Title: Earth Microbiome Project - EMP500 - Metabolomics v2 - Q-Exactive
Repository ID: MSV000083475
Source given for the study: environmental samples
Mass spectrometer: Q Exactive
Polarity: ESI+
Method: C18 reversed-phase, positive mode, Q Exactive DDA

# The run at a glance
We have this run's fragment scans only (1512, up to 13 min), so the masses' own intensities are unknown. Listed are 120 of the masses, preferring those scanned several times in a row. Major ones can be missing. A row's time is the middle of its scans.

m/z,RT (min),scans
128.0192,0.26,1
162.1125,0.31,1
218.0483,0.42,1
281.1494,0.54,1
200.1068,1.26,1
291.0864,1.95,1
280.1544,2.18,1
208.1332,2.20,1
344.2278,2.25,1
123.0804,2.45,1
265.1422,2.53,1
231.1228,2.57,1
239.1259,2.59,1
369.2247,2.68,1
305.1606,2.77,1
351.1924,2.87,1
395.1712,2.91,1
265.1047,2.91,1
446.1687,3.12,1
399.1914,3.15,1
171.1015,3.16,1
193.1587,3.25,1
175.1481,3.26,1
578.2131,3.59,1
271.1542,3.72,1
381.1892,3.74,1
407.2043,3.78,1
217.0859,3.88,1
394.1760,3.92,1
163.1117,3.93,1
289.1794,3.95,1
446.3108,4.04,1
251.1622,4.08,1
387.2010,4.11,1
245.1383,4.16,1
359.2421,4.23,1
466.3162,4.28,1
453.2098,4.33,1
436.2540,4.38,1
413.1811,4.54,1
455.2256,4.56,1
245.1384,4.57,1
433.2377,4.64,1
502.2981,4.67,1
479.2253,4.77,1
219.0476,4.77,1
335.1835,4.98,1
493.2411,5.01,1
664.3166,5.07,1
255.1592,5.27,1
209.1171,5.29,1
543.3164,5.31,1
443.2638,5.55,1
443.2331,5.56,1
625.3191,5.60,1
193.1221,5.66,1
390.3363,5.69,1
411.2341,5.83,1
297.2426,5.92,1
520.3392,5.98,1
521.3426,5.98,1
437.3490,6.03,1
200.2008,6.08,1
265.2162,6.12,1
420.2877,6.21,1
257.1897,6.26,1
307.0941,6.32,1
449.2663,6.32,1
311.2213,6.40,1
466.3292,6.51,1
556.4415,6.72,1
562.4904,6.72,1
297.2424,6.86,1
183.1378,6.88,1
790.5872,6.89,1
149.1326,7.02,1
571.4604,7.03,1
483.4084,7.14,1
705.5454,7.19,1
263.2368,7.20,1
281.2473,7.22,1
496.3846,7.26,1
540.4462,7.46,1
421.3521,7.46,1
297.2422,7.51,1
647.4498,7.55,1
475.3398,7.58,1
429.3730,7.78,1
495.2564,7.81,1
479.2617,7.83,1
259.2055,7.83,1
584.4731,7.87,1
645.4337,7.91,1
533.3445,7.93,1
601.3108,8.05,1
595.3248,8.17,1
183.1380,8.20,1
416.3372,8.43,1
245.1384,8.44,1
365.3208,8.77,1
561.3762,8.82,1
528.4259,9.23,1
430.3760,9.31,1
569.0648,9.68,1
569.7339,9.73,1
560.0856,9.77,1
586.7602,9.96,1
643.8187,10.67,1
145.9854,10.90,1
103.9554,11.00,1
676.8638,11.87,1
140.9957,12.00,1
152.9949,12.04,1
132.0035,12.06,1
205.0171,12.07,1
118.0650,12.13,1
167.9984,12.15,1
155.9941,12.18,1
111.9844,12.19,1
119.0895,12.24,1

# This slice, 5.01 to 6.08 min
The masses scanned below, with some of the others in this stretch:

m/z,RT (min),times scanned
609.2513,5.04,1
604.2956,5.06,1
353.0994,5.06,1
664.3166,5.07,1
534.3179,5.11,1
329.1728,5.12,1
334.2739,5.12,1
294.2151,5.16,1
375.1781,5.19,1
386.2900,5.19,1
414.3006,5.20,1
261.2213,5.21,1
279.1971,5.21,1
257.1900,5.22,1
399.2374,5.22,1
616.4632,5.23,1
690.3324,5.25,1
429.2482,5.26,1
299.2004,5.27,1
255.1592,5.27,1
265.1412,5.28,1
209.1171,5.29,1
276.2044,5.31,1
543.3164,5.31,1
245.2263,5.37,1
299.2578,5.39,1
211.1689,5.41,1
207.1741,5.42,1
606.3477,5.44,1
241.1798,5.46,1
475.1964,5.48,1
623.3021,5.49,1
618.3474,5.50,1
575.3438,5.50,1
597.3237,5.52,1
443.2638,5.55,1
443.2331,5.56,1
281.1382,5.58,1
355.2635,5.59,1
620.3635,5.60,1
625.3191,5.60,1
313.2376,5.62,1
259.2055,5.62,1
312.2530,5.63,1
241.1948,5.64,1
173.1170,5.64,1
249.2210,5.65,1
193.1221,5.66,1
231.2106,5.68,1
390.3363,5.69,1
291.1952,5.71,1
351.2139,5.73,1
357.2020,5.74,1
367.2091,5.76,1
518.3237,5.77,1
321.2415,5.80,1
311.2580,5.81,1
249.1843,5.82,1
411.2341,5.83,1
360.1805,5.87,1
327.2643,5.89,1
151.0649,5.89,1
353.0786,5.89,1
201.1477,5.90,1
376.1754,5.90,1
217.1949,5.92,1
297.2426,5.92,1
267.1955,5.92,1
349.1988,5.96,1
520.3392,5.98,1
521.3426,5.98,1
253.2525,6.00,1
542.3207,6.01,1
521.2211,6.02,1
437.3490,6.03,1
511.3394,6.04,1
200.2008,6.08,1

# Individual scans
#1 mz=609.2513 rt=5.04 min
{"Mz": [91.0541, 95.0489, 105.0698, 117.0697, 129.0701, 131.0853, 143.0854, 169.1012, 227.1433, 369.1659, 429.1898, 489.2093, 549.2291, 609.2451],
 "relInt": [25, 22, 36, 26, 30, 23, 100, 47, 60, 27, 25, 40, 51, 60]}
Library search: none. Formula: undetermined. Neutral losses: C2H4O2 to 549.2291. Fragments with one fitting formula: 169.1012 C13H13+, 143.0854 C11H11+, 131.0853 C10H11+, 129.0701 C10H9+, 117.0697 C9H9+, 105.0698 C8H9+, 95.0489 C6H7O+, 91.0541 C7H7+.

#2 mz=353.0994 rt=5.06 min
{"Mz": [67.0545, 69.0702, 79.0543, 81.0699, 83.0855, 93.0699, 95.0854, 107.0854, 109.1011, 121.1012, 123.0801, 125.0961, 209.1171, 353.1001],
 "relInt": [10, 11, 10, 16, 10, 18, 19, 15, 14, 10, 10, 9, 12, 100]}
Best ion formula, uncertain: C18H18NaO6+.
Assigned peaks:
- 67.0545 C5H7+
- 69.0702 C5H9+
- 79.0543 C6H7+
- 81.0699 C6H9+
- 83.0855 C6H11+
- 93.0699 C7H9+
- 95.0854 C7H11+
- 107.0854 C8H11+
- 109.1011 C8H13+
- 121.1012 C9H13+
- 123.0801 C8H11O+
- 125.0961 C8H13O+
- 353.1001 C18H18NaO6+ (precursor)

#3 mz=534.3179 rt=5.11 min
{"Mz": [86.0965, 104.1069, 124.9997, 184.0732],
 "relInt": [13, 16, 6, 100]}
Probably PC 18:2, C26H48NO8P, as [M+H]+.
Assigned peaks:
- 86.0965 C5H12N+
- 104.1069 C5H14NO+
- 124.9997 C2H6O4P+
- 184.0732 C5H15NO4P+

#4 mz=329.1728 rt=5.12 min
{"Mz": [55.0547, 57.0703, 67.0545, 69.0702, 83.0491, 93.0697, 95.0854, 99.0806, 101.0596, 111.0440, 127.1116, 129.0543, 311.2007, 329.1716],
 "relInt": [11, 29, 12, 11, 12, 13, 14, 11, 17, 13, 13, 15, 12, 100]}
Best ion formula, uncertain: C18H26NaO4+. Another ion of the same compound would help confirm this.
Assigned peaks:
- 55.0547 C4H7+
- 57.0703 C4H9+
- 67.0545 C5H7+
- 69.0702 C5H9+
- 83.0491 C5H7O+
- 93.0697 C7H9+
- 95.0854 C7H11+
- 99.0806 C6H11O+
- 101.0596 C5H9O2+
- 111.0440 C6H7O2+
- 127.1116 C8H15O+
- 129.0543 C6H9O3+
- 329.1716 C18H26NaO4+ (precursor)

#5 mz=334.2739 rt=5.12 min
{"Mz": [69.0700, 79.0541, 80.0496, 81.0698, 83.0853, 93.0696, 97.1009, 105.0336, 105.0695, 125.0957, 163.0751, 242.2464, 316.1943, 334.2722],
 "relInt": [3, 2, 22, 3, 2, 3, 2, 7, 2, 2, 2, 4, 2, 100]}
[M]+ of C21H36NO2; a weak lead is 16-pyridin-1-ium-1-ylhexadecanoic acid, O=C(O)CCCCCCCCCCCCCCC[n+]1ccccc1 or something close to it.
Assigned peaks:
- 69.0700 C5H9+
- 79.0541 C6H7+
- 80.0496 C5H6N+
- 81.0698 C6H9+
- 83.0853 C6H11+
- 93.0696 C7H9+
- 97.1009 C7H13+
- 105.0336 C7H5O+
- 105.0695 C8H9+
- 125.0957 C8H13O+
- 163.0751 C10H11O2+ (loss of C11H25N)
- 334.2722 C21H36NO2+ (precursor)

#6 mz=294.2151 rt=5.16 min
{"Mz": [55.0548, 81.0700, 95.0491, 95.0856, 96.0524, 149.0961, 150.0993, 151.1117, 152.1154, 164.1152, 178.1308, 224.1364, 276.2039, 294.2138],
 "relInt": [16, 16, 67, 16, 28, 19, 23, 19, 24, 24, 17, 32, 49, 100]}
Ion formula C18H29O3+; adduct and structure open. The selected precursor is its M+1 isotope peak.

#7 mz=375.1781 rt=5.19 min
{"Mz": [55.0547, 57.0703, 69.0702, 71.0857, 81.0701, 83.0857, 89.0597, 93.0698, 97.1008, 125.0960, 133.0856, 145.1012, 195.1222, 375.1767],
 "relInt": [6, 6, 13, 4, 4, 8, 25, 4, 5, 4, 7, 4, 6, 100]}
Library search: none. Ranked ion formulas (unconfirmed): C14H32O9P+ 0.17; C19H28NaO6+ 0.09. Fragments with one fitting formula: 145.1012 C11H13+, 133.0856 C6H13O3+, 125.0960 C8H13O+, 97.1008 C7H13+, 93.0698 C7H9+, 89.0597 C4H9O2+, 83.0857 C6H11+, 81.0701 C6H9+, 71.0857 C5H11+, 69.0702 C5H9+, 57.0703 C4H9+, 55.0547 C4H7+.

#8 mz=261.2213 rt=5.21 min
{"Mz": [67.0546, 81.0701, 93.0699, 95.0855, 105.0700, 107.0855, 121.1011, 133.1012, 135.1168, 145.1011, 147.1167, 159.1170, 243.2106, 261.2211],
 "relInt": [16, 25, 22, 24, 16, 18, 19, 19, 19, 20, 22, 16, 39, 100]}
Tentatively the lipid FA 18:3 (C18H30O2, [M+H-H2O]+).
Assigned peaks:
- 67.0546 C5H7+ (loss of C13H22O)
- 81.0701 C6H9+ (loss of C12H20O)
- 93.0699 C7H9+ (loss of C11H20O)
- 95.0855 C7H11+ (loss of C11H18O)
- 105.0700 C8H9+ (loss of C10H20O)
- 107.0855 C8H11+ (loss of C10H18O)
- 121.1011 C9H13+ (loss of C9H16O)
- 133.1012 C10H13+ (loss of C8H16O)
- 135.1168 C10H15+ (loss of C8H14O)
- 145.1011 C11H13+ (loss of C7H16O)
- 147.1167 C11H15+ (loss of C7H14O)
- 159.1170 C12H15+ (loss of C6H14O)
- 243.2106 C18H27+ (loss of H2O)
- 261.2211 C18H29O+ (precursor)

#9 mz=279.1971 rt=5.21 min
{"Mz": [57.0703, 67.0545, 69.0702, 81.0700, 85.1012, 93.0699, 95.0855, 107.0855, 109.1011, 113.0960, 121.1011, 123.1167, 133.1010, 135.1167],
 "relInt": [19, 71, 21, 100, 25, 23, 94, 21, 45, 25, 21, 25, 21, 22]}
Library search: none. Formula: undetermined. Fragments with one fitting formula: 135.1167 C10H15+, 133.1010 C10H13+, 123.1167 C9H15+, 121.1011 C9H13+, 113.0960 C7H13O+, 109.1011 C8H13+, 107.0855 C8H11+, 95.0855 C7H11+, 93.0699 C7H9+, 85.1012 C6H13+, 81.0700 C6H9+, 69.0702 C5H9+, 67.0545 C5H7+, 57.0703 C4H9+.

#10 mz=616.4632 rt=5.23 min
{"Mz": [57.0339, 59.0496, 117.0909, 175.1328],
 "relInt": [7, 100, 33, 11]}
[M+NH4]+ of C30H62O11, probably PPG (10), CC(O)COC(C)COC(C)COC(C)COC(C)COC(C)COC(C)COC(C)COC(C)COC(C)CO.
Possible structures for C30H62O11 [M+NH4]+ (probability):
- PPG (10), CC(O)COC(C)COC(C)COC(C)COC(C)COC(C)COC(C)COC(C)COC(C)COC(C)CO, p=0.81
- CC(O)COC(C)COC(C)COC(C)COC(C)COCC(C)OCC(C)OCC(C)OCC(C)OCC(C)O, p=0.06
- none of these, p=0.13
Assigned peaks:
- 57.0339 C3H5O+
- 59.0496 C3H7O+
- 117.0909 C6H13O2+
- 175.1328 C9H19O3+

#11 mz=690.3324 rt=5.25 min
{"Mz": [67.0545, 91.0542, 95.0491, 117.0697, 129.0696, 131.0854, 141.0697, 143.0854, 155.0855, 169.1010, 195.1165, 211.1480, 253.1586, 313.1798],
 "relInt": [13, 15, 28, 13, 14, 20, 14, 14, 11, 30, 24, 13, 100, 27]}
Ion C32H52NO15+, likely [M+NH4]+ of C32H48O15; structure open.
Assigned peaks:
- 67.0545 C5H7+
- 91.0542 C7H7+
- 95.0491 C6H7O+
- 117.0697 C9H9+
- 129.0696 C10H9+
- 131.0854 C10H11+
- 141.0697 C11H9+
- 143.0854 C11H11+
- 155.0855 C12H11+
- 169.1010 C13H13+
- 195.1165 C15H15+
- 211.1480 C16H19+
- 253.1586 C18H21O+
- 313.1798 C20H25O3+

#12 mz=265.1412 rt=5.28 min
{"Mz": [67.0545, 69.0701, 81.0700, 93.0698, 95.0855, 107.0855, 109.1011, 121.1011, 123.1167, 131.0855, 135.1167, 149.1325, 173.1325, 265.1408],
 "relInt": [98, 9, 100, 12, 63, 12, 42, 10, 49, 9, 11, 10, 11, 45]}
Ion C13H22NaO4+, likely [M+Na]+ of C13H22O4; structure open.
Assigned peaks:
- 67.0545 C5H7+ (loss of C8H15NaO4)
- 69.0701 C5H9+ (loss of C8H13NaO4)
- 81.0700 C6H9+ (loss of C7H13NaO4)
- 93.0698 C7H9+ (loss of C6H13NaO4)
- 95.0855 C7H11+ (loss of C6H11NaO4)
- 107.0855 C8H11+ (loss of C5H11NaO4)
- 109.1011 C8H13+ (loss of C5H9NaO4)
- 121.1011 C9H13+ (loss of C4H9NaO4)
- 123.1167 C9H15+ (loss of C4H7NaO4)
- 131.0855 C10H11+
- 135.1167 C10H15+ (loss of C3H7NaO4)
- 149.1325 C11H17+ (loss of C2H5NaO4)
- 173.1325 C13H17+
- 265.1408 C13H22NaO4+ (precursor)

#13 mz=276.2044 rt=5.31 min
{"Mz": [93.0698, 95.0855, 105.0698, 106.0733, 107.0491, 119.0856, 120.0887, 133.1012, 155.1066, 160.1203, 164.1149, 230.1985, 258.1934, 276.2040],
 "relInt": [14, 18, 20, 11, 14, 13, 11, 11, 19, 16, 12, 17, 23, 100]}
Best ion formula, uncertain: C18H27O2+. The selected precursor is its M+1 isotope peak.

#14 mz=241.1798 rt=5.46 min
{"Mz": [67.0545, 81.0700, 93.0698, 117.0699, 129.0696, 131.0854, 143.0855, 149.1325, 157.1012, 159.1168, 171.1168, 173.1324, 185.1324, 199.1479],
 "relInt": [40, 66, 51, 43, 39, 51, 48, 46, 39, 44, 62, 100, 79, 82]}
Best ion formula, uncertain: C14H25O3+.
Assigned peaks:
- 67.0545 C5H7+ (loss of C9H18O3)
- 81.0700 C6H9+ (loss of C8H16O3)
- 93.0698 C7H9+ (loss of C7H16O3)
- 117.0699 C9H9+
- 129.0696 C10H9+
- 131.0854 C10H11+
- 143.0855 C11H11+
- 149.1325 C11H17+ (loss of C3H8O3)
- 157.1012 C12H13+
- 159.1168 C12H15+
- 171.1168 C13H15+
- 173.1324 C13H17+

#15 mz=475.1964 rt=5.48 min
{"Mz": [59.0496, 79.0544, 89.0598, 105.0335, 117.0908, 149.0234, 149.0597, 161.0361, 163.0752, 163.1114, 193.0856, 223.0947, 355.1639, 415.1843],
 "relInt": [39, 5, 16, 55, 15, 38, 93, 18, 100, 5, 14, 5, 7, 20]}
Ion C25H31O9+, likely [M+H]+ of C25H30O9; structure open. A better scan would help confirm this.
Possible structures for C25H30O9 [M+H]+ (probability):
- O=C(OCCOCCOCCOCCOCCOC(=O)c1ccccc1)C(=O)c1ccccc1, p=0.12
- none of these, p=0.88
Assigned peaks:
- 59.0496 C3H7O+
- 79.0544 C6H7+
- 89.0598 C4H9O2+
- 105.0335 C7H5O+
- 117.0908 C6H13O2+
- 149.0234 C8H5O3+
- 149.0597 C9H9O2+
- 163.0752 C10H11O2+
- 163.1114 C11H15O+
- 193.0856 C11H13O3+

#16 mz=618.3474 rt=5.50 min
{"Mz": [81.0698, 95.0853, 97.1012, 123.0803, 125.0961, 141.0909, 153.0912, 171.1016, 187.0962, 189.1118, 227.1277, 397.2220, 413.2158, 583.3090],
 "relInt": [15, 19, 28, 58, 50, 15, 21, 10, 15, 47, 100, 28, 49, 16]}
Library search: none. Ranked ion formulas (unconfirmed): C30H52NO12+ 0.66. Under C30H52NO12+: assigned product ions: 413.2158 C21H33O8+, 397.2220 C21H33O7+, 227.1277 C12H19O4+, 189.1118 C9H17O4+, 187.0962 C9H15O4+, 171.1016 C9H15O3+, 153.0912 C9H13O2+, 141.0909 C8H13O2+, 125.0961 C8H13O+, 123.0803 C8H11O+, 97.1012 C7H13+, 95.0853 C7H11+, 81.0698 C6H9+. Neutral losses: H2O + NH3 to 583.3090.

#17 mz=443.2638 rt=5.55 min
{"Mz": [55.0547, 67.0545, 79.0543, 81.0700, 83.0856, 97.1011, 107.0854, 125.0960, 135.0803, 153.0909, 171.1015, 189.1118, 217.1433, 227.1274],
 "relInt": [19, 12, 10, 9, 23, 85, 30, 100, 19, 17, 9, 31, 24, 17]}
Best ion formula, uncertain: C23H39O8+.
Assigned peaks:
- 55.0547 C4H7+
- 67.0545 C5H7+
- 79.0543 C6H7+
- 81.0700 C6H9+
- 83.0856 C6H11+
- 97.1011 C7H13+
- 107.0854 C8H11+
- 125.0960 C8H13O+
- 135.0803 C9H11O+
- 153.0909 C9H13O2+
- 171.1015 C9H15O3+
- 189.1118 C9H17O4+
- 217.1433 C11H21O4+
- 227.1274 C12H19O4+

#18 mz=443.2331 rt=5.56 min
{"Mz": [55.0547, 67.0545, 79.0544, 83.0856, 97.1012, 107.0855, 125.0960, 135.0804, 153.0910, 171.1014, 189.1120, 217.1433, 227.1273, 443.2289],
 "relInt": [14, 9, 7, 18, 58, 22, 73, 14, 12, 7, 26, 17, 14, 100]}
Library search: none. Formula: undetermined. Fragments with one fitting formula: 171.1014 C9H15O3+, 153.0910 C9H13O2+, 135.0804 C9H11O+, 125.0960 C8H13O+, 107.0855 C8H11+, 97.1012 C7H13+, 83.0856 C6H11+, 79.0544 C6H7+, 67.0545 C5H7+, 55.0547 C4H7+.

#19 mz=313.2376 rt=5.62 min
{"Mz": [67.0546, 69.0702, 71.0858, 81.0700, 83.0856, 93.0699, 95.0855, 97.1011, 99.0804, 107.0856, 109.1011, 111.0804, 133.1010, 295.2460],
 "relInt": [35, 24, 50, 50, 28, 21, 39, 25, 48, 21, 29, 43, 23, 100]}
Best ion formula, uncertain: C18H33O4+.
Assigned peaks:
- 67.0546 C5H7+
- 69.0702 C5H9+
- 71.0858 C5H11+
- 81.0700 C6H9+
- 83.0856 C6H11+
- 93.0699 C7H9+
- 95.0855 C7H11+
- 97.1011 C7H13+
- 99.0804 C6H11O+
- 107.0856 C8H11+
- 109.1011 C8H13+
- 111.0804 C7H11O+
- 133.1010 C10H13+

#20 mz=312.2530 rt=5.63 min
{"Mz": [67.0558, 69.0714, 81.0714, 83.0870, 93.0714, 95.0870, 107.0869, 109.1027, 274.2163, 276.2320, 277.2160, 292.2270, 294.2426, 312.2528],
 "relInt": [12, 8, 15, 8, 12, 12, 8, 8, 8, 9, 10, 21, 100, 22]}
Best ion formula, uncertain: C18H34NO3+. Another ion of the same compound would help confirm this.
Assigned peaks:
- 276.2320 C18H30NO+ (loss of 2 H2O)
- 277.2160 C18H29O2+ (loss of H2O + NH3)
- 294.2426 C18H32NO2+ (loss of H2O)
- 312.2528 C18H34NO3+ (precursor)

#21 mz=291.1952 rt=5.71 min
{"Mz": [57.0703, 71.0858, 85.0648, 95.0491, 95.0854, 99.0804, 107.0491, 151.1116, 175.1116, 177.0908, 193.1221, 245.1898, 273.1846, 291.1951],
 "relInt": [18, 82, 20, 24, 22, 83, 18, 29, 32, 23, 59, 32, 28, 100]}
Tentatively the lipid FA 18:4;O2 (C18H28O4, [M+H-H2O]+).
Assigned peaks:
- 57.0703 C4H9+
- 71.0858 C5H11+
- 85.0648 C5H9O+
- 95.0491 C6H7O+ (loss of C12H20O2)
- 95.0854 C7H11+ (loss of C11H16O3)
- 99.0804 C6H11O+ (loss of C12H16O2)
- 107.0491 C7H7O+ (loss of C11H20O2)
- 151.1116 C10H15O+ (loss of C8H12O2)
- 175.1116 C12H15O+ (loss of C6H12O2)
- 177.0908 C11H13O2+ (loss of C7H14O)
- 193.1221 C12H17O2+ (loss of C6H10O)
- 245.1898 C17H25O+ (loss of CH2O2)
- 273.1846 C18H25O2+ (loss of H2O)
- 291.1951 C18H27O3+ (precursor)

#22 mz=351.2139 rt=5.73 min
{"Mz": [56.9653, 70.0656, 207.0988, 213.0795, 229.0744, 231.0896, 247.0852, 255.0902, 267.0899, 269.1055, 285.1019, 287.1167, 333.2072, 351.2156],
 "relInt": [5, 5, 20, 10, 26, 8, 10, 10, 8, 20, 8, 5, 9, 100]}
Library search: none. Formula: undetermined. Fragments with one fitting formula: 70.0656 C4H8N+.

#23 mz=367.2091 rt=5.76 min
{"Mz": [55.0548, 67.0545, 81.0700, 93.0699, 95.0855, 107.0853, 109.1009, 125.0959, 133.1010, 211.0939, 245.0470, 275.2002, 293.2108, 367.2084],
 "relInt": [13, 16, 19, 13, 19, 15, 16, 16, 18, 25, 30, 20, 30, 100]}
Ion C18H32NaO6+, likely [M+Na]+ of C18H32O6; structure open.
Possible structures for C18H32O6 [M+Na]+ (probability):
- 9-(octanoyloxymethoxy)-9-oxononanoic acid, CCCCCCCC(=O)OCOC(=O)CCCCCCCC(=O)O, p=0.11
- none of these, p=0.89
Assigned peaks:
- 55.0548 C4H7+
- 67.0545 C5H7+
- 81.0700 C6H9+
- 93.0699 C7H9+
- 95.0855 C7H11+
- 107.0853 C8H11+
- 109.1009 C8H13+
- 125.0959 C8H13O+
- 133.1010 C10H13+
- 211.0939 C9H16NaO4+ (loss of C9H16O2)
- 275.2002 C18H27O2+
- 293.2108 C18H29O3+
- 367.2084 C18H32NaO6+ (precursor)

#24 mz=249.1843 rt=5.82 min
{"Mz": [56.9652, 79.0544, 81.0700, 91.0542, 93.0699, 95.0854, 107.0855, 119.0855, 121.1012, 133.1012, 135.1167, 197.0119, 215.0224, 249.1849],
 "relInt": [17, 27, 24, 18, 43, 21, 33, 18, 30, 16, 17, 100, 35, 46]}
Best ion formula, uncertain: C16H25O2+.
Assigned peaks:
- 79.0544 C6H7+ (loss of C10H18O2)
- 81.0700 C6H9+ (loss of C10H16O2)
- 91.0542 C7H7+ (loss of C9H18O2)
- 93.0699 C7H9+ (loss of C9H16O2)
- 95.0854 C7H11+ (loss of C9H14O2)
- 107.0855 C8H11+ (loss of C8H14O2)
- 119.0855 C9H11+ (loss of C7H14O2)
- 121.1012 C9H13+ (loss of C7H12O2)
- 133.1012 C10H13+ (loss of C6H12O2)
- 135.1167 C10H15+ (loss of C6H10O2)
- 249.1849 C16H25O2+ (precursor)

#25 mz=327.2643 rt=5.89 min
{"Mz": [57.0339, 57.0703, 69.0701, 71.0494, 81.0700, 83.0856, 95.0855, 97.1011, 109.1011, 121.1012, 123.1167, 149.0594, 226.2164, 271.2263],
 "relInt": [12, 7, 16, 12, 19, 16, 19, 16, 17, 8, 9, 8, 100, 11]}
Best ion formula, uncertain: C18H35N2O3+. Another ion of the same compound would help confirm this.
Assigned peaks:
- 57.0339 C3H5O+
- 57.0703 C4H9+
- 69.0701 C5H9+
- 71.0494 C4H7O+
- 81.0700 C6H9+
- 83.0856 C6H11+
- 95.0855 C7H11+
- 97.1011 C7H13+
- 109.1011 C8H13+
- 121.1012 C9H13+
- 123.1167 C9H15+
- 149.0594 C9H9O2+
- 226.2164 C14H28NO+ (loss of C4H7NO2)
- 271.2263 C16H31O3+ (loss of C2H4N2)

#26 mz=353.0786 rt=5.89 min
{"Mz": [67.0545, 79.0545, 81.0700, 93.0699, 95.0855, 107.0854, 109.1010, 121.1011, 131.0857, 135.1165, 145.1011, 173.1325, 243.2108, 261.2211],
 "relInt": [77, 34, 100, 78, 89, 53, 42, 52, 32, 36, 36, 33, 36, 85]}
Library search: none. Formula: undetermined. Fragments with one fitting formula: 173.1325 C13H17+, 145.1011 C11H13+, 135.1165 C10H15+, 131.0857 C10H11+, 121.1011 C9H13+, 109.1010 C8H13+, 107.0854 C8H11+, 95.0855 C7H11+, 93.0699 C7H9+, 81.0700 C6H9+, 79.0545 C6H7+, 67.0545 C5H7+.

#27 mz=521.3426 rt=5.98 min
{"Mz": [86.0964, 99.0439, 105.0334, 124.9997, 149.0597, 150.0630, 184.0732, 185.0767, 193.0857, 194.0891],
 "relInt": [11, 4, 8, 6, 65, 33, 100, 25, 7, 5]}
Ion formula C26H51NO7P+; adduct and structure open. The selected precursor is its M+1 isotope peak.

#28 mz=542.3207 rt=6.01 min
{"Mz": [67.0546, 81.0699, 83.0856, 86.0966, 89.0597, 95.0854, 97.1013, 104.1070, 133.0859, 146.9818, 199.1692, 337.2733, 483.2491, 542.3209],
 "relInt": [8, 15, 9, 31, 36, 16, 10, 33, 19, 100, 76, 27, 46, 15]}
Ion C26H50NNaO7P+, likely [M+Na]+ of C26H50NO7P; structure open. A better scan would help confirm this.
Assigned peaks:
- 67.0546 C5H7+
- 81.0699 C6H9+
- 83.0856 C6H11+
- 86.0966 C5H12N+
- 95.0854 C7H11+
- 97.1013 C7H13+
- 104.1070 C5H14NO+
- 146.9818 C2H5NaO4P+
- 199.1692 C12H23O2+
- 337.2733 C21H37O3+
- 483.2491 C23H41NaO7P+ (loss of C3H9N)
- 542.3209 C26H50NNaO7P+ (precursor)

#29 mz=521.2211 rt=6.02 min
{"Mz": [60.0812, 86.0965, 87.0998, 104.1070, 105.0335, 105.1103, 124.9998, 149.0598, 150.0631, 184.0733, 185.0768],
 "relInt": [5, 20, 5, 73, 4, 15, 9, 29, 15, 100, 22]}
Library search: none. Formula: undetermined. Fragments with one fitting formula: 104.1070 C5H14NO+, 86.0965 C5H12N+, 60.0812 C3H10N+.

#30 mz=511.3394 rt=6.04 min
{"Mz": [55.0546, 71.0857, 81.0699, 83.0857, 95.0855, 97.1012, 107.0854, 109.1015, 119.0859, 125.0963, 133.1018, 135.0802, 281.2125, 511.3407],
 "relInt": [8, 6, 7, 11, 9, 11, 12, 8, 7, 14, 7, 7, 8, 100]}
Best ion formula, uncertain: C30H48NaO5+.
Assigned peaks:
- 55.0546 C4H7+
- 71.0857 C5H11+
- 81.0699 C6H9+
- 83.0857 C6H11+
- 95.0855 C7H11+
- 97.1012 C7H13+
- 107.0854 C8H11+
- 109.1015 C8H13+
- 119.0859 C9H11+
- 125.0963 C8H13O+
- 133.1018 C10H13+
- 135.0802 C9H11O+
- 511.3407 C30H48NaO5+ (precursor)

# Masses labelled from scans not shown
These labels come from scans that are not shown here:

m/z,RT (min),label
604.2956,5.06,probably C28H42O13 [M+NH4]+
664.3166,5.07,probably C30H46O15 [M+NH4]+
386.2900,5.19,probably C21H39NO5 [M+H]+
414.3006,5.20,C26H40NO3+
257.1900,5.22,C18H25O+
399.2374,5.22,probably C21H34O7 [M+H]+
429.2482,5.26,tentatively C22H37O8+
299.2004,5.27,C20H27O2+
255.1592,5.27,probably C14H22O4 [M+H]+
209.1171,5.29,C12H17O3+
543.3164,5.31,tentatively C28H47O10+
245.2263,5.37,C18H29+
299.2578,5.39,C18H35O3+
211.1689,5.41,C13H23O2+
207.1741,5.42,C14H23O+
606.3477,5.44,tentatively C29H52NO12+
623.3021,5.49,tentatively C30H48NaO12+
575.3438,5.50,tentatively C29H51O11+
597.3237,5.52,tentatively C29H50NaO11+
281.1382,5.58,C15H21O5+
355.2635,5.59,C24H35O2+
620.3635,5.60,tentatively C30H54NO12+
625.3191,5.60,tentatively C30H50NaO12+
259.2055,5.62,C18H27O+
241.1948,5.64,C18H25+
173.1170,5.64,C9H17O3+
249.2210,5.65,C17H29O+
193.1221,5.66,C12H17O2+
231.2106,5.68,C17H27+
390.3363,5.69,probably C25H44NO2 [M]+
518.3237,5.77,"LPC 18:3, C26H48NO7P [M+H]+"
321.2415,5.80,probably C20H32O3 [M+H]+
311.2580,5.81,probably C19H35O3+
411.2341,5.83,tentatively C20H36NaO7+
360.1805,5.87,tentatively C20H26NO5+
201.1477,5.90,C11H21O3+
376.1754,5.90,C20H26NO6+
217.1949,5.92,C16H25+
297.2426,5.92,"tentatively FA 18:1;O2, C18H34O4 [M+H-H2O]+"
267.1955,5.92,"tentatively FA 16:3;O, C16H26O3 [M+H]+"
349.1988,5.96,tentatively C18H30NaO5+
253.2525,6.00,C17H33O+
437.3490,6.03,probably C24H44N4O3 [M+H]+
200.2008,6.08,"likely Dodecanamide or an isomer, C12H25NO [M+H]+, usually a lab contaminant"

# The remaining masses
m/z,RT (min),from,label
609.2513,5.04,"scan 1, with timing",probably [M+Na]+ of the molecule that gives 604.2956 (C28H42O13)
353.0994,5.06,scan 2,tentatively C18H18NaO6+
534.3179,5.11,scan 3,"likely PC 18:2, C26H48NO8P [M+H]+"
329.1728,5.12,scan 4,tentatively C18H26NaO4+
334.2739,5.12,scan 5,"tentatively 16-pyridin-1-ium-1-ylhexadecanoic acid or an isomer, C21H36NO2 [M]+"
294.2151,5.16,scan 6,perhaps an isotope peak of C18H29O3+
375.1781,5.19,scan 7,unlabelled
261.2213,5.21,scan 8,"tentatively FA 18:3, C18H30O2 [M+H-H2O]+"
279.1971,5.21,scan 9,unlabelled
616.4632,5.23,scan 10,"likely PPG (10), C30H62O11 [M+NH4]+, usually a lab contaminant"
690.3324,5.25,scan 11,probably C32H48O15 [M+NH4]+
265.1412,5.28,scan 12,probably C13H22O4 [M+Na]+
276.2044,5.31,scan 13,perhaps an isotope peak of C18H27O2+
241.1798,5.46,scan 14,tentatively C14H25O3+
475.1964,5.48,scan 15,probably C25H30O9 [M+H]+
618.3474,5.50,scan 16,unlabelled
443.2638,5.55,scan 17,tentatively C23H39O8+
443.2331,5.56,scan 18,unlabelled
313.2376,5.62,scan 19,tentatively C18H33O4+
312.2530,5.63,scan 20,tentatively C18H34NO3+
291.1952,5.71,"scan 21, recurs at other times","tentatively FA 18:4;O2, C18H28O4 [M+H-H2O]+ (perhaps background, or a peak's tail)"
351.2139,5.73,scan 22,unlabelled
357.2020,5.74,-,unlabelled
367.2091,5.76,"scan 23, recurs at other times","probably C18H32O6 [M+Na]+ (perhaps background, or a peak's tail)"
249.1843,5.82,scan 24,tentatively C16H25O2+
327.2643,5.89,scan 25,tentatively C18H35N2O3+
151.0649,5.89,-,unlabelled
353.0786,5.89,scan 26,unlabelled
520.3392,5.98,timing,probably [M+H]+ of the molecule that gives 542.3207 (C26H50NO7P)
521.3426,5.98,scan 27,perhaps an isotope peak of C26H51NO7P+
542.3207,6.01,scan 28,probably C26H50NO7P [M+Na]+
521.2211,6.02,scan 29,unlabelled
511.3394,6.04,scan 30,tentatively C30H48NaO5+

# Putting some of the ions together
- At 5.06 min, 2 masses probably come from one molecule, C28H42O13: 604.2956 [M+NH4]+ and 609.2513 [M+Na]+.
- At 6.01 min, 2 masses probably come from one molecule, C26H50NO7P: 542.3207 [M+Na]+ and 520.3392 [M+H]+.